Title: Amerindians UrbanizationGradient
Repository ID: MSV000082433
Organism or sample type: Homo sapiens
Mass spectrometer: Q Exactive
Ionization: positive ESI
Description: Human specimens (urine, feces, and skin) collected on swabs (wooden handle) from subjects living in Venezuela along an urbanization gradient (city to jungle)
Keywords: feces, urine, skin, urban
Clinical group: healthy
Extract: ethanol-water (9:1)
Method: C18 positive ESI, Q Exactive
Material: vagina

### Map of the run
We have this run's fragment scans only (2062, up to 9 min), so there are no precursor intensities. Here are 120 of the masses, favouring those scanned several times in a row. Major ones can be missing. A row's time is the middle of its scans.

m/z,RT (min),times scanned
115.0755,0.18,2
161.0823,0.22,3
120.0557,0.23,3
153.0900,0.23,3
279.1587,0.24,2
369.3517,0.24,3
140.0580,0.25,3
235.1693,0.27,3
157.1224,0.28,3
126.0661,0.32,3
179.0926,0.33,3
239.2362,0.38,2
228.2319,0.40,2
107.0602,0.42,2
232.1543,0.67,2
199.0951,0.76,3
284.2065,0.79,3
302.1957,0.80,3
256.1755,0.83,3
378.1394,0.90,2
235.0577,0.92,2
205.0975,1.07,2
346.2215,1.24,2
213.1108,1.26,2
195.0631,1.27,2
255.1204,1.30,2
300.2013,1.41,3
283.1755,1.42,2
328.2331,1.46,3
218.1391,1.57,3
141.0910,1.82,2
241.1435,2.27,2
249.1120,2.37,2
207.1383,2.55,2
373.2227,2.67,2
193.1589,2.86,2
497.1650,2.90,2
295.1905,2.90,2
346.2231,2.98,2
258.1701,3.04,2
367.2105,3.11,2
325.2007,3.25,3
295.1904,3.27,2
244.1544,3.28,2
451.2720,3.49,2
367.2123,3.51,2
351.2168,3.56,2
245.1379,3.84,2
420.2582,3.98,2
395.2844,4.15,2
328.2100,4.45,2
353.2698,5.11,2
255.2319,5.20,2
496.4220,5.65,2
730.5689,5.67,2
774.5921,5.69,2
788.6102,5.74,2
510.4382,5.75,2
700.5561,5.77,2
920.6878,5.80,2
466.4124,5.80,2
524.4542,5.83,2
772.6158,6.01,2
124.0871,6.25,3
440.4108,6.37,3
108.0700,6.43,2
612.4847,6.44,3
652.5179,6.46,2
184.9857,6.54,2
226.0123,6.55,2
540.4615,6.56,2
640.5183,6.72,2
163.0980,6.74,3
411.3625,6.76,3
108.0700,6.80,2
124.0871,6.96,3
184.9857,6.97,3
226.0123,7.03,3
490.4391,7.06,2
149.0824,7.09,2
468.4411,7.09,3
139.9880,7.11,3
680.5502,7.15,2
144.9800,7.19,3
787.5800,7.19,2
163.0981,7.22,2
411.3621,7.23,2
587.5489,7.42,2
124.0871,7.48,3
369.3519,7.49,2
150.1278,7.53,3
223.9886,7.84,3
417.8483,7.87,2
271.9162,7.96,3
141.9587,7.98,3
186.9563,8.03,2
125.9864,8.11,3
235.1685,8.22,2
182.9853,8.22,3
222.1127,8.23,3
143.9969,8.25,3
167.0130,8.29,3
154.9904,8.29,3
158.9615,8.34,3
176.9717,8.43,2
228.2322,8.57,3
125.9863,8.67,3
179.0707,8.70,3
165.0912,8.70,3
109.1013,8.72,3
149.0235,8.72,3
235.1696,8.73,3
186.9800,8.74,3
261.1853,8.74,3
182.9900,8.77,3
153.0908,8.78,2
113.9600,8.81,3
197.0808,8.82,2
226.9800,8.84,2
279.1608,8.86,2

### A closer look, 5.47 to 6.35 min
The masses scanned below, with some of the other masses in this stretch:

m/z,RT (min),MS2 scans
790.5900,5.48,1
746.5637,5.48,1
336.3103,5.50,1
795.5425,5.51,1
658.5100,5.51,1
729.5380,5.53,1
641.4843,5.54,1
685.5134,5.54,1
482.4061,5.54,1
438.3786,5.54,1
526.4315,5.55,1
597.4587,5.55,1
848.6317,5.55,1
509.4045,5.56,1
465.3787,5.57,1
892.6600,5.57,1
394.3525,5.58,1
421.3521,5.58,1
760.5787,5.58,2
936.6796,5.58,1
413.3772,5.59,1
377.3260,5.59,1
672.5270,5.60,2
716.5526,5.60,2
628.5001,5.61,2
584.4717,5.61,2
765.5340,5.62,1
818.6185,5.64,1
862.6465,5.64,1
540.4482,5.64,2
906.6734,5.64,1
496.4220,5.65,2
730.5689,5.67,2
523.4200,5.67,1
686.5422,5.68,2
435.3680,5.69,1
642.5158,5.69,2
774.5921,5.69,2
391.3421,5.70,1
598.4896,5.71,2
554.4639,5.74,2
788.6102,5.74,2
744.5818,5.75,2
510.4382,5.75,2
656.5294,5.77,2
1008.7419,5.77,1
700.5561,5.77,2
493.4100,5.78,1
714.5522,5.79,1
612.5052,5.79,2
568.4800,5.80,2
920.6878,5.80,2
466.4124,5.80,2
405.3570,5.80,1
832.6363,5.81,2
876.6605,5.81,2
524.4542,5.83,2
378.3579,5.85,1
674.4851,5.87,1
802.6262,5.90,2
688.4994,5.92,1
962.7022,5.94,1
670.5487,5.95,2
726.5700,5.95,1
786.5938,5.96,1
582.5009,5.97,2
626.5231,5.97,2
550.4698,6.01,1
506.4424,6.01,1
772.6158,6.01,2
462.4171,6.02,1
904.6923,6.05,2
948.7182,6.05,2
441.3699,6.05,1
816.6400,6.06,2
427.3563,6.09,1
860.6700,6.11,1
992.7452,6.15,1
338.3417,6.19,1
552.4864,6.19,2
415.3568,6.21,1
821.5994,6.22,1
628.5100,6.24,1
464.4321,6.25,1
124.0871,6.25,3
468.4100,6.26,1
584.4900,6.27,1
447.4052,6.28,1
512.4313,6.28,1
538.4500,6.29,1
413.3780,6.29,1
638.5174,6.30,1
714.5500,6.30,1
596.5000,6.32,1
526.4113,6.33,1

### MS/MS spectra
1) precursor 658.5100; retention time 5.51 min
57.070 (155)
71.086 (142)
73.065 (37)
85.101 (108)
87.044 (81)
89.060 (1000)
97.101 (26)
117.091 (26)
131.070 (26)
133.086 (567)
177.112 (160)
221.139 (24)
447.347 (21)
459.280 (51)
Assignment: Tentatively C13-Alcohol-10-ethoxylate, CCCCCCCCCCCCCOCCOCCOCCOCCOCCOCCOCCOCCOCCOCCO or a related isomer (C33H68O11, [M+NH4]+). Confidence 0.52. Likely class: Organooxygen compounds.
Candidates for C33H68O11 [M+NH4]+, with the chance of each: C13-Alcohol-10-ethoxylate, CCCCCCCCCCCCCOCCOCCOCCOCCOCCOCCOCCOCCOCCOCCO (0.38); CC(C)CCCCCCCCCCOCCOCCOCCOCCOCCOCCOCCOCCOCCOCCO (0.04); not listed (0.58)
Peaks: 57.070 C4H9+; 71.086 C5H11+; 85.101 C6H13+; 87.044 C4H7O2+; 89.060 C4H9O2+; 133.086 C6H13O3+; 177.112 C8H17O4+; 459.280 C20H43O11+

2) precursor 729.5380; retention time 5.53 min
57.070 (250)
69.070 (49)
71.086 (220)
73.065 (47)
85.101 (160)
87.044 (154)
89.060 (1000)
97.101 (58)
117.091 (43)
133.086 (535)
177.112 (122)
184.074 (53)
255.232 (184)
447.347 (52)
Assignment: C37H77O13+; most likely C37H76O13 as [M+H]+. No structure assigned. Confidence 0.97.
Peaks: 57.070 C4H9+; 69.070 C5H9+; 71.086 C5H11+; 73.065 C4H9O+; 85.101 C6H13+; 87.044 C4H7O2+; 89.060 C4H9O2+; 97.101 C7H13+; 117.091 C6H13O2+; 133.086 C6H13O3+; 177.112 C8H17O4+; 255.232 C16H31O2+

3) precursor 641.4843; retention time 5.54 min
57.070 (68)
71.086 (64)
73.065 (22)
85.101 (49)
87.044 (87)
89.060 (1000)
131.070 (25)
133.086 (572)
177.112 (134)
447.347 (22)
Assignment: Elutes with scan 1, and together they fit one molecule, C33H68O11, as [M+NH4]+ there and [M+H]+ here. The ion is then C33H69O11+.
Peaks: 57.070 C4H9+; 71.086 C5H11+; 85.101 C6H13+; 87.044 C4H7O2+; 89.060 C4H9O2+; 133.086 C6H13O3+; 177.112 C8H17O4+

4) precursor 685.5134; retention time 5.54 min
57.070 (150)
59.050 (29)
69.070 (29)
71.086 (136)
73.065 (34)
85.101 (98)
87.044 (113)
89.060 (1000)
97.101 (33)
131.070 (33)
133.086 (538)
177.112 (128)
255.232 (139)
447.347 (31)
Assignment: C35H73O12+; most likely C35H72O12 as [M+H]+. No structure assigned. Confidence 0.98. Likely class: Organooxygen compounds.
Peaks: 57.070 C4H9+; 71.086 C5H11+; 85.101 C6H13+; 87.044 C4H7O2+; 89.060 C4H9O2+; 133.086 C6H13O3+; 177.112 C8H17O4+; 255.232 C16H31O2+

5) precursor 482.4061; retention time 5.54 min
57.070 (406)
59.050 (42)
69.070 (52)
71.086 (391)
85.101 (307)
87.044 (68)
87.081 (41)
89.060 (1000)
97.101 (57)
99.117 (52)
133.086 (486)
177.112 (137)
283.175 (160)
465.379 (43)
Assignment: C25H56NO7+; most likely C25H52O7 as [M+NH4]+. No structure assigned. Confidence 0.99.
Peaks: 57.070 C4H9+; 59.050 C3H7O+; 69.070 C5H9+; 71.086 C5H11+; 85.101 C6H13+; 87.044 C4H7O2+; 87.081 C5H11O+; 97.101 C7H13+; 99.117 C7H15+; 283.175 C12H27O7+; 465.379 C25H53O7+

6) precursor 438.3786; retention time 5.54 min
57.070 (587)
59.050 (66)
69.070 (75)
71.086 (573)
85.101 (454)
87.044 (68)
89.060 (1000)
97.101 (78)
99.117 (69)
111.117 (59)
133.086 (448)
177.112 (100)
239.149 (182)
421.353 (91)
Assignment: C23H52NO6+; most likely C23H48O6 as [M+NH4]+. No structure assigned. Confidence 0.97.
Peaks: 57.070 C4H9+; 59.050 C3H7O+; 69.070 C5H9+; 71.086 C5H11+; 85.101 C6H13+; 87.044 C4H7O2+; 97.101 C7H13+; 99.117 C7H15+; 111.117 C8H15+; 239.149 C10H23O6+; 421.353 C23H49O6+

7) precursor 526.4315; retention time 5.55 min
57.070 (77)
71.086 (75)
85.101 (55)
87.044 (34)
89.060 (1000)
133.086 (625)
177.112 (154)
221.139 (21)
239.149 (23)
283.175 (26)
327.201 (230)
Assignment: C27H60NO8+; most likely C27H56O8 as [M+NH4]+. No structure assigned. Confidence 0.98.
Candidates for C27H56O8 [M+NH4]+, with the chance of each: CCCCCCCCCCCCCOCCOCCOCCOCCOCCOCCOCCO (0.19); CCCCCCCCCCCC(C)OCCOCCOCCOCCOCCOCCOCCO (in silico) (0.10); not listed (0.71)
Peaks: 57.070 C4H9+; 71.086 C5H11+; 85.101 C6H13+; 327.201 C14H31O8+

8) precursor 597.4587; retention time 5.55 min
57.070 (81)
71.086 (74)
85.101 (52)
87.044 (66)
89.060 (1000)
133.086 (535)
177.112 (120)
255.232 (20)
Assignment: Composition C31H65O10+; not identified further. Confidence 0.99.
Peaks: 57.070 C4H9+; 71.086 C5H11+; 85.101 C6H13+; 87.044 C4H7O2+; 89.060 C4H9O2+; 133.086 C6H13O3+; 177.112 C8H17O4+

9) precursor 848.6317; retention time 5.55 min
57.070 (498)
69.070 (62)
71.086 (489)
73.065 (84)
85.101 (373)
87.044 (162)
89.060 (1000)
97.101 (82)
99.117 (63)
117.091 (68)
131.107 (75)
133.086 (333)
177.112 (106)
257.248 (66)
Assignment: C42H90NO15+; most likely C42H86O15 as [M+NH4]+. No structure assigned. Confidence 0.95. Likely class: Organooxygen compounds.
Peaks: 57.070 C4H9+; 69.070 C5H9+; 71.086 C5H11+; 73.065 C4H9O+; 85.101 C6H13+; 87.044 C4H7O2+; 89.060 C4H9O2+; 97.101 C7H13+; 99.117 C7H15+; 117.091 C6H13O2+; 131.107 C7H15O2+; 133.086 C6H13O3+; 177.112 C8H17O4+; 257.248 C16H33O2+

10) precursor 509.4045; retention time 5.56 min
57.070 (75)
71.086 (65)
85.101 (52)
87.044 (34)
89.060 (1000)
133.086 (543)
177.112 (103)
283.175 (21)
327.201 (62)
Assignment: Appears at about the same time as scan 7, and together they fit one molecule, C27H56O8, as [M+NH4]+ there and [M+H]+ here. The ion is then C27H57O8+.
Candidates for C27H56O8 [M+H]+, with the chance of each: CCCCCCCCCCCCCOCCOCCOCCOCCOCCOCCOCCO (0.17); CCCCCCCCCCCC(C)OCCOCCOCCOCCOCCOCCOCCO (in silico) (0.08); CC(C)CCCCCCCCCCOCCOCCOCCOCCOCCOCCOCCO (0.04); not listed (0.71)
Peaks: 57.070 C4H9+; 71.086 C5H11+; 85.101 C6H13+; 327.201 C14H31O8+

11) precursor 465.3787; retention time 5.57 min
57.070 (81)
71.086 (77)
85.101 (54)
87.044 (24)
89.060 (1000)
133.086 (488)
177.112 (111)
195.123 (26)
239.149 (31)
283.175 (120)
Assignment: Elutes with scan 5, and the two masses fit one molecule, C25H52O7, as [M+NH4]+ there and [M+H]+ here. So this ion is probably C25H53O7+.
Candidates for C25H52O7 [M+H]+, with the chance of each: CCCCCCCCCCCCCOCCOCCOCCOCCOCCOCCO (0.18); CCCCCCCCCCCC(C)OCCOCCOCCOCCOCCOCCO (in silico) (0.09); not listed (0.73)
Peaks: 57.070 C4H9+; 71.086 C5H11+; 85.101 C6H13+; 283.175 C12H27O7+

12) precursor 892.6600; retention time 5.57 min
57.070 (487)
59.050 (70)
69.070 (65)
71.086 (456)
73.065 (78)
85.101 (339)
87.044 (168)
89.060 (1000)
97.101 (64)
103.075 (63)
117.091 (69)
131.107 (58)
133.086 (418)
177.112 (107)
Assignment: C44H94NO16+; most likely C44H90O16 as [M+NH4]+. No structure assigned. Confidence 0.93.
Peaks: 57.070 C4H9+; 59.050 C3H7O+; 69.070 C5H9+; 71.086 C5H11+; 73.065 C4H9O+; 85.101 C6H13+; 87.044 C4H7O2+; 89.060 C4H9O2+; 97.101 C7H13+; 103.075 C5H11O2+; 117.091 C6H13O2+; 131.107 C7H15O2+; 133.086 C6H13O3+; 177.112 C8H17O4+

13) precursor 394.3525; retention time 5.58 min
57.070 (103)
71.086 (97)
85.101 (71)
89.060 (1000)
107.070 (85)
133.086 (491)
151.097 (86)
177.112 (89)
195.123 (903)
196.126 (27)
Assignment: C21H48NO5+; most likely C21H44O5 as [M+NH4]+. No structure assigned. Confidence 0.99.
Peaks: 57.070 C4H9+; 71.086 C5H11+; 85.101 C6H13+; 107.070 C4H11O3+; 151.097 C6H15O4+; 195.123 C8H19O5+

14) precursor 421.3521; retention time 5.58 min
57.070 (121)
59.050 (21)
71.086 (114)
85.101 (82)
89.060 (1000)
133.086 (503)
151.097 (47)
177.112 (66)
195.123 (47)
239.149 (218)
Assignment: Elutes with scan 6, and together they fit one molecule, C23H48O6, as [M+NH4]+ there and [M+H]+ here. So this ion is probably C23H49O6+.
Candidates for C23H48O6 [M+H]+, with the chance of each: 2-[2-[2-[2-(2-tridecoxyethoxy)ethoxy]ethoxy]ethoxy]ethanol, CCCCCCCCCCCCCOCCOCCOCCOCCOCCO (0.48); not listed (0.52)
Peaks: 57.070 C4H9+; 71.086 C5H11+; 85.101 C6H13+; 151.097 C6H15O4+; 195.123 C8H19O5+; 239.149 C10H23O6+

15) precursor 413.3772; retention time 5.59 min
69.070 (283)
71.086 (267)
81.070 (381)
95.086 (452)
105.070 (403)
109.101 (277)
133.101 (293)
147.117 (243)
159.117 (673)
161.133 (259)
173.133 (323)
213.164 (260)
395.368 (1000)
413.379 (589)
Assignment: Composition C29H49O+; not identified further. Confidence 1.00.
Peaks: 69.070 C5H9+; 71.086 C5H11+; 81.070 C6H9+; 95.086 C7H11+; 105.070 C8H9+; 109.101 C8H13+; 133.101 C10H13+; 147.117 C11H15+; 159.117 C12H15+; 161.133 C12H17+; 173.133 C13H17+; 213.164 C16H21+; 395.368 C29H47+; 413.379 C29H49O+ (precursor)

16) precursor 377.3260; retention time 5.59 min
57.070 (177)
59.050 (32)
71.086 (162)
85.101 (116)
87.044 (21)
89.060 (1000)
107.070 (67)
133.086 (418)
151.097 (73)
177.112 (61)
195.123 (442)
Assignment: Elutes with scan 13, and the two masses fit one molecule, C21H44O5, as [M+NH4]+ there and [M+H]+ here. Tentatively 2-[2-[2-(2-tridecoxyethoxy)ethoxy]ethoxy]ethanol, CCCCCCCCCCCCCOCCOCCOCCOCCO or a related isomer (C21H44O5, [M+H]+). Confidence 0.58.
Peaks: 57.070 C4H9+; 71.086 C5H11+; 85.101 C6H13+; 107.070 C4H11O3+; 151.097 C6H15O4+; 195.123 C8H19O5+

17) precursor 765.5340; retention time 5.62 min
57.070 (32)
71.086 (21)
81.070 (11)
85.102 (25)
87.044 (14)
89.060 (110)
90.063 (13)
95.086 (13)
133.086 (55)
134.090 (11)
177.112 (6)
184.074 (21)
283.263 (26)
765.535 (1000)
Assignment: C38H78NaO13+; most likely C38H78O13 as [M+Na]+. No structure assigned. Another ion of the same compound would help confirm this. Confidence 0.91.
Peaks: 57.070 C4H9+; 71.086 C5H11+; 81.070 C6H9+; 85.102 C6H13+; 87.044 C4H7O2+; 89.060 C4H9O2+; 95.086 C7H11+; 133.086 C6H13O3+; 177.112 C8H17O4+; 283.263 C18H35O2+; 765.535 C38H78NaO13+ (precursor)

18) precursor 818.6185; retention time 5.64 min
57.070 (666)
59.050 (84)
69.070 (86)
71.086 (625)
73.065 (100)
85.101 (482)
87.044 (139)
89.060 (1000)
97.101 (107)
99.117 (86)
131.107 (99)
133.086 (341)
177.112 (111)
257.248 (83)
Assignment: C41H88NO14+; most likely C41H84O14 as [M+NH4]+. No structure assigned. Confidence 0.90. Likely class: Organooxygen compounds.
Candidates for C41H84O14 [M+NH4]+, with the chance of each: CCCCCCCCCCCCCCCOCCOCCOCCOCCOCCOCCOCCOCCOCCOCCOCCOCCOCCO (0.51); not listed (0.49)
Peaks: 57.070 C4H9+; 59.050 C3H7O+; 69.070 C5H9+; 71.086 C5H11+; 73.065 C4H9O+; 85.101 C6H13+; 87.044 C4H7O2+; 89.060 C4H9O2+; 97.101 C7H13+; 99.117 C7H15+; 131.107 C7H15O2+; 133.086 C6H13O3+; 177.112 C8H17O4+; 257.248 C16H33O2+

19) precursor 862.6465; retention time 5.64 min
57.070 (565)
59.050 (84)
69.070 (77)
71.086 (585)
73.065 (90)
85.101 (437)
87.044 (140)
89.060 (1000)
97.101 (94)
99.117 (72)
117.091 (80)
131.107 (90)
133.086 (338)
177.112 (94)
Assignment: C43H92NO15+; most likely C43H88O15 as [M+NH4]+. No structure assigned. Confidence 0.93.
Peaks: 57.070 C4H9+; 59.050 C3H7O+; 69.070 C5H9+; 71.086 C5H11+; 73.065 C4H9O+; 85.101 C6H13+; 87.044 C4H7O2+; 89.060 C4H9O2+; 97.101 C7H13+; 99.117 C7H15+; 117.091 C6H13O2+; 131.107 C7H15O2+; 133.086 C6H13O3+; 177.112 C8H17O4+

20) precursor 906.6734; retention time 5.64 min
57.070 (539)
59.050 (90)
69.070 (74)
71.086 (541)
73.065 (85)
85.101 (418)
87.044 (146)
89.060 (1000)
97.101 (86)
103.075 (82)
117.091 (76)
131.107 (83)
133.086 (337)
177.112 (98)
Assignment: C45H96NO16+; most likely C45H92O16 as [M+NH4]+. No structure assigned. Confidence 0.94.
Peaks: 57.070 C4H9+; 59.050 C3H7O+; 69.070 C5H9+; 71.086 C5H11+; 73.065 C4H9O+; 85.101 C6H13+; 87.044 C4H7O2+; 89.060 C4H9O2+; 97.101 C7H13+; 103.075 C5H11O2+; 117.091 C6H13O2+; 131.107 C7H15O2+; 133.086 C6H13O3+; 177.112 C8H17O4+

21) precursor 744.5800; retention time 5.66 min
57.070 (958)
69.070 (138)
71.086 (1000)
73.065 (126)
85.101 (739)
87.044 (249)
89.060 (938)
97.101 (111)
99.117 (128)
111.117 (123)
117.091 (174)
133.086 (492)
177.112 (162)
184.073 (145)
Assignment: C38H82NO12+; most likely C38H78O12 as [M+NH4]+. No structure assigned. Confidence 0.96.
Candidates for C38H78O12 [M+NH4]+, with the chance of each: CCCCCCCCCCCCCCCCOCCOCCOCCOCCOCCOCCOCCOCCOCCOCCOCCO (0.44); not listed (0.56)
Peaks: 57.070 C4H9+; 69.070 C5H9+; 71.086 C5H11+; 73.065 C4H9O+; 85.101 C6H13+; 87.044 C4H7O2+; 89.060 C4H9O2+; 97.101 C7H13+; 99.117 C7H15+; 111.117 C8H15+; 117.091 C6H13O2+; 133.086 C6H13O3+; 177.112 C8H17O4+

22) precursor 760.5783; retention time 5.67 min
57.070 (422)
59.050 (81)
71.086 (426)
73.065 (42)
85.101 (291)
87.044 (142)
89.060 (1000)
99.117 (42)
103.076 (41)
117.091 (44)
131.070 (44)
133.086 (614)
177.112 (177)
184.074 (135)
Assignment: Elutes with scan 17, and together they fit one molecule, C38H78O13, as [M+Na]+ there and [M+NH4]+ here. Tentatively CCCCCCCCCCCCCCOCCOCCOCCOCCOCCOCCOCCOCCOCCOCCOCCOCCO or a related isomer (C38H78O13, [M+NH4]+). Confidence 0.53.
Peaks: 57.070 C4H9+; 59.050 C3H7O+; 71.086 C5H11+; 73.065 C4H9O+; 85.101 C6H13+; 87.044 C4H7O2+; 89.060 C4H9O2+; 99.117 C7H15+; 103.076 C5H11O2+; 117.091 C6H13O2+; 131.070 C6H11O3+; 133.086 C6H13O3+; 177.112 C8H17O4+

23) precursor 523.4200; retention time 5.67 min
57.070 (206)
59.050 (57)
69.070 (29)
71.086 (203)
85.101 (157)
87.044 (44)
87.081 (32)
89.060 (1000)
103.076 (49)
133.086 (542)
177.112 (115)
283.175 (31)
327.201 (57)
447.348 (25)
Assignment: C28H59O8+; most likely C28H58O8 as [M+H]+. No structure assigned. Confidence 0.95. Likely class: Organooxygen compounds.
Candidates for C28H58O8 [M+H]+, with the chance of each: CCCCCCCCCCCCCCOCCOCCOCCOCCOCCOCCOCCO (0.47); not listed (0.53)
Peaks: 57.070 C4H9+; 59.050 C3H7O+; 71.086 C5H11+; 85.101 C6H13+; 87.044 C4H7O2+; 103.076 C5H11O2+; 327.201 C14H31O8+

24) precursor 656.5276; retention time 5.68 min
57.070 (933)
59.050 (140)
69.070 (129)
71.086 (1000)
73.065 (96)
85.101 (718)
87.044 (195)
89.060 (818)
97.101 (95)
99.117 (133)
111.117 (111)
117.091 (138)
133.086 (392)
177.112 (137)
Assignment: C34H74NO10+; most likely C34H70O10 as [M+NH4]+. No structure assigned. Confidence 0.99.
Candidates for C34H70O10 [M+NH4]+, with the chance of each: CCCCCCCCCCCCOCC(C)OCC(C)OCC(C)OCC(C)OCCOCCOCCOCCOCCO (0.26); CCCCCCCCCCCCCOCC(C)OCC(C)OCC(C)OCCOCCOCCOCCOCCOCCO (0.06); not listed (0.68)
Peaks: 57.070 C4H9+; 59.050 C3H7O+; 69.070 C5H9+; 71.086 C5H11+; 73.065 C4H9O+; 85.101 C6H13+; 87.044 C4H7O2+; 97.101 C7H13+; 99.117 C7H15+; 111.117 C8H15+; 117.091 C6H13O2+

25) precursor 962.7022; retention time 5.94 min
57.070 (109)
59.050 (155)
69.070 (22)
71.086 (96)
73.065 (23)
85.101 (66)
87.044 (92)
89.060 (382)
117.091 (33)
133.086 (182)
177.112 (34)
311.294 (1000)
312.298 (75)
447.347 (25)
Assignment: C48H100NO17+; most likely C48H96O17 as [M+NH4]+. No structure assigned. Confidence 0.91.
Candidates for C48H96O17 [M+NH4]+, with the chance of each: CCCCCCCCCCCCCCCCCC(=O)OCCOCCOCCOCCOCCOCCOCCOCCOCCOCCOCCOCCOCCOCCOCCO (in silico) (0.20); not listed (0.80)
Peaks: 57.070 C4H9+; 59.050 C3H7O+; 71.086 C5H11+; 85.101 C6H13+; 87.044 C4H7O2+; 89.060 C4H9O2+; 133.086 C6H13O3+; 311.294 C20H39O2+

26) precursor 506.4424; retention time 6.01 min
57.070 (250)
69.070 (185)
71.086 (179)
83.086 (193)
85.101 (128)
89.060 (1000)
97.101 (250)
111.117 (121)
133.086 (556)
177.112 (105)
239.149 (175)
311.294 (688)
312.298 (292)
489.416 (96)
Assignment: Ion C28H60NO6+; neutral C28H56O6, RDBE 1; structure open.
Peaks: 57.070 C4H9+; 69.070 C5H9+; 71.086 C5H11+; 83.086 C6H11+; 85.101 C6H13+; 97.101 C7H13+; 111.117 C8H15+; 239.149 C10H23O6+; 489.416 C28H57O6+

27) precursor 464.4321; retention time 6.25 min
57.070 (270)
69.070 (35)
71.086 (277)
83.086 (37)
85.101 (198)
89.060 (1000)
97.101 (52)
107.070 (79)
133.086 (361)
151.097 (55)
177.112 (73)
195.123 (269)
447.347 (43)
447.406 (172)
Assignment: Tentatively 2-[2-[2-(2-octadecoxyethoxy)ethoxy]ethoxy]ethanol, CCCCCCCCCCCCCCCCCCOCCOCCOCCOCCO or a related isomer (C26H54O5, [M+NH4]+). Confidence 0.52.
Candidates for C26H54O5 [M+NH4]+, with the chance of each: 2-[2-[2-(2-octadecoxyethoxy)ethoxy]ethoxy]ethanol, CCCCCCCCCCCCCCCCCCOCCOCCOCCOCCO (0.42); not listed (0.58)
Peaks: 57.070 C4H9+; 71.086 C5H11+; 85.101 C6H13+; 97.101 C7H13+; 107.070 C4H11O3+; 151.097 C6H15O4+; 195.123 C8H19O5+; 447.406 C26H55O5+

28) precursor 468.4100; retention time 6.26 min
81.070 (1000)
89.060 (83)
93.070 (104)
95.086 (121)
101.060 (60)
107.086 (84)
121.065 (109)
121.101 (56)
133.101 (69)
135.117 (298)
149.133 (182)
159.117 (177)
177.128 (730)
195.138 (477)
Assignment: Small ions: 159.117 C12H15+, 149.133 C11H17+, 135.117 C10H15+, 133.101 C10H13+, 107.086 C8H11+, 95.086 C7H11+, 93.070 C7H9+, 89.060 C4H9O2+, 81.070 C6H9+.

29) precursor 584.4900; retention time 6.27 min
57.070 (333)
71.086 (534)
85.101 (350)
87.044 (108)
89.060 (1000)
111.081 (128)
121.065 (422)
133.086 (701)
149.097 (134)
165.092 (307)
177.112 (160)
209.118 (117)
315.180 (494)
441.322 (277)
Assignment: Small ions: 149.097 C10H13O+, 111.081 C7H11O+, 89.060 C4H9O2+, 87.044 C4H7O2+, 85.101 C6H13+, 71.086 C5H11+, 57.070 C4H9+. Often a marker: 89.060 (polyethylene glycol unit); isomers are possible.

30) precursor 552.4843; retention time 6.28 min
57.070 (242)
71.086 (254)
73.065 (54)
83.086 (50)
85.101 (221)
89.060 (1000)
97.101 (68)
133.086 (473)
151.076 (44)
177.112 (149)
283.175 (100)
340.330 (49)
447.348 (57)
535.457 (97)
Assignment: Tentatively CCCCCCCCCCCCCCCCCCOCCOCCOCCOCCOCCOCCO or a related isomer (C30H62O7, [M+NH4]+). Confidence 0.66.
Peaks: 57.070 C4H9+; 71.086 C5H11+; 73.065 C4H9O+; 83.086 C6H11+; 85.101 C6H13+; 97.101 C7H13+; 151.076 C9H11O2+; 283.175 C12H27O7+; 535.457 C30H63O7+

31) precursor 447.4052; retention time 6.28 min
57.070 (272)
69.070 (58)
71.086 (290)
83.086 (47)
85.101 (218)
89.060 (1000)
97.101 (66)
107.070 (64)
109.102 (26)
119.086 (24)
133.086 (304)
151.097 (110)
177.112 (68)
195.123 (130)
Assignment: Comes out with scan 27, and the two masses fit one molecule, C26H54O5, as [M+NH4]+ there and [M+H]+ here. Tentatively 2-[2-[2-(2-octadecoxyethoxy)ethoxy]ethoxy]ethanol, CCCCCCCCCCCCCCCCCCOCCOCCOCCOCCO or a related isomer (C26H54O5, [M+H]+). Confidence 0.53. Likely class: Organooxygen compounds.
Peaks: 57.070 C4H9+; 69.070 C5H9+; 71.086 C5H11+; 83.086 C6H11+; 85.101 C6H13+; 97.101 C7H13+; 107.070 C4H11O3+; 151.097 C6H15O4+; 195.123 C8H19O5+

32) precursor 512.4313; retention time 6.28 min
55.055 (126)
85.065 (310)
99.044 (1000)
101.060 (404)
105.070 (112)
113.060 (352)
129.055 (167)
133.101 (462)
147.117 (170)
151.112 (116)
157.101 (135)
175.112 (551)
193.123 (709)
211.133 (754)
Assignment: C30H58NO5+; most likely C30H54O5 as [M+NH4]+. No structure assigned. Confidence 0.78.
Peaks: 55.055 C4H7+; 85.065 C5H9O+; 99.044 C5H7O2+; 101.060 C5H9O2+; 105.070 C8H9+; 113.060 C6H9O2+; 129.055 C6H9O3+; 133.101 C10H13+; 147.117 C11H15+; 151.112 C10H15O+; 157.101 C12H13+; 175.112 C12H15O+; 193.123 C12H17O2+; 211.133 C12H19O3+

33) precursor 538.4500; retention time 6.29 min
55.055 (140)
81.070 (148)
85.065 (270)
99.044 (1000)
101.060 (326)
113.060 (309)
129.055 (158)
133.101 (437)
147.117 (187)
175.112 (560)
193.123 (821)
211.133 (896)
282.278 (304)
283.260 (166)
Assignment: Tentative composition C32H60NO5+. Confidence 0.86.
Peaks: 55.055 C4H7+; 81.070 C6H9+; 85.065 C5H9O+; 99.044 C5H7O2+; 101.060 C5H9O2+; 113.060 C6H9O2+; 129.055 C6H9O3+; 133.101 C10H13+; 147.117 C11H15+; 175.112 C12H15O+; 193.123 C12H17O2+; 211.133 C12H19O3+

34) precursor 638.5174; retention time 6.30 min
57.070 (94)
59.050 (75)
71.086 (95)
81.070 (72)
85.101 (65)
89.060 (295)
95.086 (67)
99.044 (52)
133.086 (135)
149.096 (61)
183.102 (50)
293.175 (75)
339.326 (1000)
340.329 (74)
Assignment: C34H72NO9+; most likely C34H68O9 as [M+NH4]+. No structure assigned. This scan alone may not settle the call. Confidence 0.70.
Candidates for C34H68O9 [M+NH4]+, with the chance of each: CCCCCCCCCCOCCOCCOCCOCCOCCOCCOCCOC(=O)CCCCCCCCC (0.31); not listed (0.69)
Peaks: 57.070 C4H9+; 59.050 C3H7O+; 71.086 C5H11+; 81.070 C6H9+; 85.101 C6H13+; 95.086 C7H11+; 99.044 C5H7O2+; 149.096 C10H13O+; 183.102 C10H15O3+; 293.175 C17H25O4+; 339.326 C22H43O2+

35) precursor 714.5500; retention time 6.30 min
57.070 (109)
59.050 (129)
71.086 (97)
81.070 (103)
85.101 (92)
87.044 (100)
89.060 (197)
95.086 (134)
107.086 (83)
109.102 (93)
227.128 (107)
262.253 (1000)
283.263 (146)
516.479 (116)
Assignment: Tentatively the lipid HexCer 34:2;O3 (C40H75NO9, [M+H]+). Confidence 0.58.
Peaks: 57.070 C4H9+; 59.050 C3H7O+; 71.086 C5H11+; 81.070 C6H9+; 85.101 C6H13+; 87.044 C4H7O2+; 95.086 C7H11+; 107.086 C8H11+; 109.102 C8H13+; 227.128 C12H19O4+; 262.253 C18H32N+; 283.263 C18H35O2+; 516.479 C34H62NO2+

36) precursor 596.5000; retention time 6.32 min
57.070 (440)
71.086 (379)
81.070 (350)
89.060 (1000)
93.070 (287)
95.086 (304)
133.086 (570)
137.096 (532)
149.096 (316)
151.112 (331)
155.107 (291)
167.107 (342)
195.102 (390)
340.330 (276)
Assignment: Small ions: 155.107 C9H15O2+, 133.086 C6H13O3+, 95.086 C7H11+, 93.070 C7H9+, 89.060 C4H9O2+, 81.070 C6H9+, 71.086 C5H11+, 57.070 C4H9+. Often a marker: 133.086 (polyethylene glycol unit), 89.060 (polyethylene glycol unit); isomers are possible.

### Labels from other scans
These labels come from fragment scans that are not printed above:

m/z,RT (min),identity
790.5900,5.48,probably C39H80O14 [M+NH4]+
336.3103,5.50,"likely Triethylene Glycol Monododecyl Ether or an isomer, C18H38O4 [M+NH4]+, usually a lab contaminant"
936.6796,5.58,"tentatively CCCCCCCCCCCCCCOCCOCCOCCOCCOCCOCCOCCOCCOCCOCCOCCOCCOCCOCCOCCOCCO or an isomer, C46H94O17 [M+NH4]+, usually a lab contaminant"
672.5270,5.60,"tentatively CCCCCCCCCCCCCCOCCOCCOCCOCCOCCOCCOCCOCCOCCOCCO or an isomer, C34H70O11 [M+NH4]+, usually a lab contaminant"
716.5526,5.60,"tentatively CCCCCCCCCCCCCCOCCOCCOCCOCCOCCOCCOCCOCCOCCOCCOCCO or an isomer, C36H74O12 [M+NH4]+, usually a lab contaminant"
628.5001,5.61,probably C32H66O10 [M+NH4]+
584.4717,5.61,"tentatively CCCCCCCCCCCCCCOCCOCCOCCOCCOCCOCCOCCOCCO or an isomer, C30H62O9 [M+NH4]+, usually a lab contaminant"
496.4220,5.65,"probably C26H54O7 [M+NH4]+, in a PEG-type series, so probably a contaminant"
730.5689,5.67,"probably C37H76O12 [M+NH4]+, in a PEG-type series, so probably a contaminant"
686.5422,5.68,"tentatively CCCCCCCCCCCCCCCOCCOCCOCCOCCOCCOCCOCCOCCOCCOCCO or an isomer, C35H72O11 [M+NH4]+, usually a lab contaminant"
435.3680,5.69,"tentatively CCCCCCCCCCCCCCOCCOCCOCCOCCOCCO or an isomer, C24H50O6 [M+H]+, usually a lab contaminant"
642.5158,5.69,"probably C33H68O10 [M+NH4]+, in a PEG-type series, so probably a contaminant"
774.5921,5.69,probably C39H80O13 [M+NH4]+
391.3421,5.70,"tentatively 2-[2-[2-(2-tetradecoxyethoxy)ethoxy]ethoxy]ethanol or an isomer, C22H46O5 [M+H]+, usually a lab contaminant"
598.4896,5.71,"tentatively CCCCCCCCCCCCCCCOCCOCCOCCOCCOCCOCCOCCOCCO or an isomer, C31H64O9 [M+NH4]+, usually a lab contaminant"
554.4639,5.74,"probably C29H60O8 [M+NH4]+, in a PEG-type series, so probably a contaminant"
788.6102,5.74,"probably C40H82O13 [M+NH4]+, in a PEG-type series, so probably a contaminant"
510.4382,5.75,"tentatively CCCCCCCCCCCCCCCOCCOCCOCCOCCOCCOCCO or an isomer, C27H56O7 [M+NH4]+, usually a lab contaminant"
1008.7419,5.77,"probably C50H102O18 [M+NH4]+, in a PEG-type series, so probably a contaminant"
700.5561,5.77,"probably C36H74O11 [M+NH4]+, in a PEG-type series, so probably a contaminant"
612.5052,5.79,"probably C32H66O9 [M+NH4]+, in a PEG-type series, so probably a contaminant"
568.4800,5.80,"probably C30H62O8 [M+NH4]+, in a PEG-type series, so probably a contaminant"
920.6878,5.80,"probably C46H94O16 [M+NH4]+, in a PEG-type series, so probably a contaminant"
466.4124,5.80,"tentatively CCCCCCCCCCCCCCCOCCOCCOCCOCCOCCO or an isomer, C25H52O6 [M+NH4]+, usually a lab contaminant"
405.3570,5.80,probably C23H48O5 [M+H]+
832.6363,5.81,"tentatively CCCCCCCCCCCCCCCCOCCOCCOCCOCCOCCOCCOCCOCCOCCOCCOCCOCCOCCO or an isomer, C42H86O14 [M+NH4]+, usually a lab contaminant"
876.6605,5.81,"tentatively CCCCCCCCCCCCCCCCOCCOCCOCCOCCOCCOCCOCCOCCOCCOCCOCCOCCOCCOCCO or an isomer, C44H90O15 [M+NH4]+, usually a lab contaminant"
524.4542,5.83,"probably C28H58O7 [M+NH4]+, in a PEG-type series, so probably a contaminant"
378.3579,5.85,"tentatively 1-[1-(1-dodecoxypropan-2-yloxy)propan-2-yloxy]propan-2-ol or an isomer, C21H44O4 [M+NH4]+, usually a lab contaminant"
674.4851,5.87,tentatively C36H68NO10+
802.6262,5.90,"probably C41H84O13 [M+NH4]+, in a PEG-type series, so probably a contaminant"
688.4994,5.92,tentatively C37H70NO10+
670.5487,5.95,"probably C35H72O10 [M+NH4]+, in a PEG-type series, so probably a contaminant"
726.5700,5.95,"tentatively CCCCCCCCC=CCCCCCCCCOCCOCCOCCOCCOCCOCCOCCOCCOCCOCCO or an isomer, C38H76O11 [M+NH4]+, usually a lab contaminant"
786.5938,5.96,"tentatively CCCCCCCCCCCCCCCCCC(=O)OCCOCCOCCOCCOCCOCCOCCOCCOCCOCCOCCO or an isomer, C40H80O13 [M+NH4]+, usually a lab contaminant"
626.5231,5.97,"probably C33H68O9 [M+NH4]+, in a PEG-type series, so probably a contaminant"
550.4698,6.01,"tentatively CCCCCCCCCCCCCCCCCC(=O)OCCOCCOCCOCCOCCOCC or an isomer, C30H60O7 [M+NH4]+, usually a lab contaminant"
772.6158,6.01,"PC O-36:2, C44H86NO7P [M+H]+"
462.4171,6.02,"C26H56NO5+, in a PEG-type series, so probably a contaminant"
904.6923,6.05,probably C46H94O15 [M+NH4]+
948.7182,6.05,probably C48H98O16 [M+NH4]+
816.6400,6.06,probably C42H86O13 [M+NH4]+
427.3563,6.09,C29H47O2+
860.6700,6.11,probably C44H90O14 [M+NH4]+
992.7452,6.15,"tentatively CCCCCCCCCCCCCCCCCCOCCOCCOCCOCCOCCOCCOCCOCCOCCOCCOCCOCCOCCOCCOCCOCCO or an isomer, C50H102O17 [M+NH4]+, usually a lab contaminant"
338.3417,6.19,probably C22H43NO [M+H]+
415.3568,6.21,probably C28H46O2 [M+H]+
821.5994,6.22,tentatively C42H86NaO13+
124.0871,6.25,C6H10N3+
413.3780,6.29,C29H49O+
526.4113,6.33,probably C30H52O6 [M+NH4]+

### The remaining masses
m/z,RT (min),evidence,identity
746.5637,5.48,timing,probably [M+NH4]+ of the molecule that gives 729.5380 (C37H76O13)
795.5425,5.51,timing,probably [M+Na]+ of the molecule that gives 790.5900 (C39H80O14)
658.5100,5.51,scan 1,"tentatively C13-Alcohol-10-ethoxylate or an isomer, C33H68O11 [M+NH4]+, usually a lab contaminant"
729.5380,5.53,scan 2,probably C37H76O13 [M+H]+
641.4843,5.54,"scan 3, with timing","probably [M+H]+ of the molecule that gives 658.5100 (tentatively C13-Alcohol-10-ethoxylate or an isomer), usually a lab contaminant"
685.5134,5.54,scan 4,probably C35H72O12 [M+H]+
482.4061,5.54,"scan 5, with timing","probably [M+NH4]+ of the molecule that gives 465.3787 (C25H52O7), in a PEG-type series, so probably a contaminant"
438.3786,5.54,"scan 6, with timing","probably [M+NH4]+ of the molecule that gives 421.3521 (C23H48O6), in a PEG-type series, so probably a contaminant"
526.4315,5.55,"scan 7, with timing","probably [M+NH4]+ of the molecule that gives 509.4045 (C27H56O8), in a PEG-type series, so probably a contaminant"
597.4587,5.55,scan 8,"C31H65O10+, in a PEG-type series, so probably a contaminant"
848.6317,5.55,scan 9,probably C42H86O15 [M+NH4]+
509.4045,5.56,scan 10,"probably C27H56O8 [M+H]+, in a PEG-type series, so probably a contaminant"
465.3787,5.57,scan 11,"probably C25H52O7 [M+H]+, in a PEG-type series, so probably a contaminant"
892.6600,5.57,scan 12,probably C44H90O16 [M+NH4]+
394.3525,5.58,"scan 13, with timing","probably [M+NH4]+ of the molecule that gives 377.3260 (C21H44O5), usually a lab contaminant"
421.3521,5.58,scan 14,"probably C23H48O6 [M+H]+, in a PEG-type series, so probably a contaminant"
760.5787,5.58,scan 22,"tentatively CCCCCCCCCCCCCCOCCOCCOCCOCCOCCOCCOCCOCCOCCOCCOCCOCCO or an isomer, C38H78O13 [M+NH4]+, usually a lab contaminant"
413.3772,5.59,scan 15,C29H49O+
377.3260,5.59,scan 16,"tentatively 2-[2-[2-(2-tridecoxyethoxy)ethoxy]ethoxy]ethanol or an isomer, C21H44O5 [M+H]+, usually a lab contaminant"
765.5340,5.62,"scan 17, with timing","probably [M+Na]+ of the molecule that gives 760.5787 (C38H78O13), usually a lab contaminant"
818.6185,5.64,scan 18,probably C41H84O14 [M+NH4]+
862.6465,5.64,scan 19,probably C43H88O15 [M+NH4]+
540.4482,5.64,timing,"probably [M+NH4]+ of the molecule that gives 523.4200 (C28H58O8), in a PEG-type series, so probably a contaminant"
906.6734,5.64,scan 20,probably C45H92O16 [M+NH4]+
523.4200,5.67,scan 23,"probably C28H58O8 [M+H]+, in a PEG-type series, so probably a contaminant"
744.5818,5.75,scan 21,"probably C38H78O12 [M+NH4]+, in a PEG-type series, so probably a contaminant"
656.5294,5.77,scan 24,"probably C34H70O10 [M+NH4]+, in a PEG-type series, so probably a contaminant"
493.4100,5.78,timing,"probably [M+H]+ of the molecule that gives 510.4382 (tentatively CCCCCCCCCCCCCCCOCCOCCOCCOCCOCCOCCO or an isomer), usually a lab contaminant"
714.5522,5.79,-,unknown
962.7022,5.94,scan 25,probably C48H96O17 [M+NH4]+
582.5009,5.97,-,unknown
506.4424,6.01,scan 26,"C28H60NO6+, in a PEG-type series, so probably a contaminant"
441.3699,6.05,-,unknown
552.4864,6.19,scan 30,"tentatively CCCCCCCCCCCCCCCCCCOCCOCCOCCOCCOCCOCCO or an isomer, C30H62O7 [M+NH4]+, usually a lab contaminant"
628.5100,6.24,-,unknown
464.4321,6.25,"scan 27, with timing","probably [M+NH4]+ of the molecule that gives 447.4052 (C26H54O5), usually a lab contaminant"
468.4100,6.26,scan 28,unknown
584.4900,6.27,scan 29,unknown
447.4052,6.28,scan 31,"tentatively 2-[2-[2-(2-octadecoxyethoxy)ethoxy]ethoxy]ethanol or an isomer, C26H54O5 [M+H]+, usually a lab contaminant"
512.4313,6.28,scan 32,probably C30H54O5 [M+NH4]+
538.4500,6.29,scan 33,tentatively C32H60NO5+
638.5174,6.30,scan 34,probably C34H68O9 [M+NH4]+
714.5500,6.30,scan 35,"tentatively HexCer 34:2;O3, C40H75NO9 [M+H]+"
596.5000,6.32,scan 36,unknown

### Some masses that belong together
- At 5.48 min, 2 masses probably come from one molecule, C39H80O14: 790.5900 [M+NH4]+ and 795.5425 [M+Na]+.
- At 5.51 min, 2 masses probably come from one molecule, tentatively C13-Alcohol-10-ethoxylate or an isomer (C33H68O11), usually a lab contaminant: 658.5100 [M+NH4]+ and 641.4843 [M+H]+.
- At 5.53 min, 2 masses probably come from one molecule, C37H76O13: 729.5380 [M+H]+ and 746.5637 [M+NH4]+.
- At 5.56 min, 2 masses probably come from one molecule, C27H56O8, in a PEG-type series, so probably a contaminant: 509.4045 [M+H]+ and 526.4315 [M+NH4]+.
- At 5.57 min, 2 masses probably come from one molecule, C25H52O7, in a PEG-type series, so probably a contaminant: 465.3787 [M+H]+ and 482.4061 [M+NH4]+.
- At 5.58 min, 2 masses probably come from one molecule, C23H48O6, in a PEG-type series, so probably a contaminant: 421.3521 [M+H]+ and 438.3786 [M+NH4]+.
- At 5.58 min, 2 masses probably come from one molecule, tentatively CCCCCCCCCCCCCCOCCOCCOCCOCCOCCOCCOCCOCCOCCOCCOCCOCCO or an isomer (C38H78O13), usually a lab contaminant: 760.5787 [M+NH4]+ and 765.5340 [M+Na]+.
- At 5.59 min, 2 masses probably come from one molecule, tentatively 2-[2-[2-(2-tridecoxyethoxy)ethoxy]ethoxy]ethanol or an isomer (C21H44O5), usually a lab contaminant: 377.3260 [M+H]+ and 394.3525 [M+NH4]+.
- At 5.67 min, 2 masses probably come from one molecule, C28H58O8, in a PEG-type series, so probably a contaminant: 523.4200 [M+H]+ and 540.4482 [M+NH4]+.
- At 5.75 min, 2 masses probably come from one molecule, tentatively CCCCCCCCCCCCCCCOCCOCCOCCOCCOCCOCCO or an isomer (C27H56O7), usually a lab contaminant: 510.4382 [M+NH4]+ and 493.4100 [M+H]+.
- At 6.28 min, 2 masses probably come from one molecule, tentatively 2-[2-[2-(2-octadecoxyethoxy)ethoxy]ethoxy]ethanol or an isomer (C26H54O5), usually a lab contaminant: 447.4052 [M+H]+ and 464.4321 [M+NH4]+.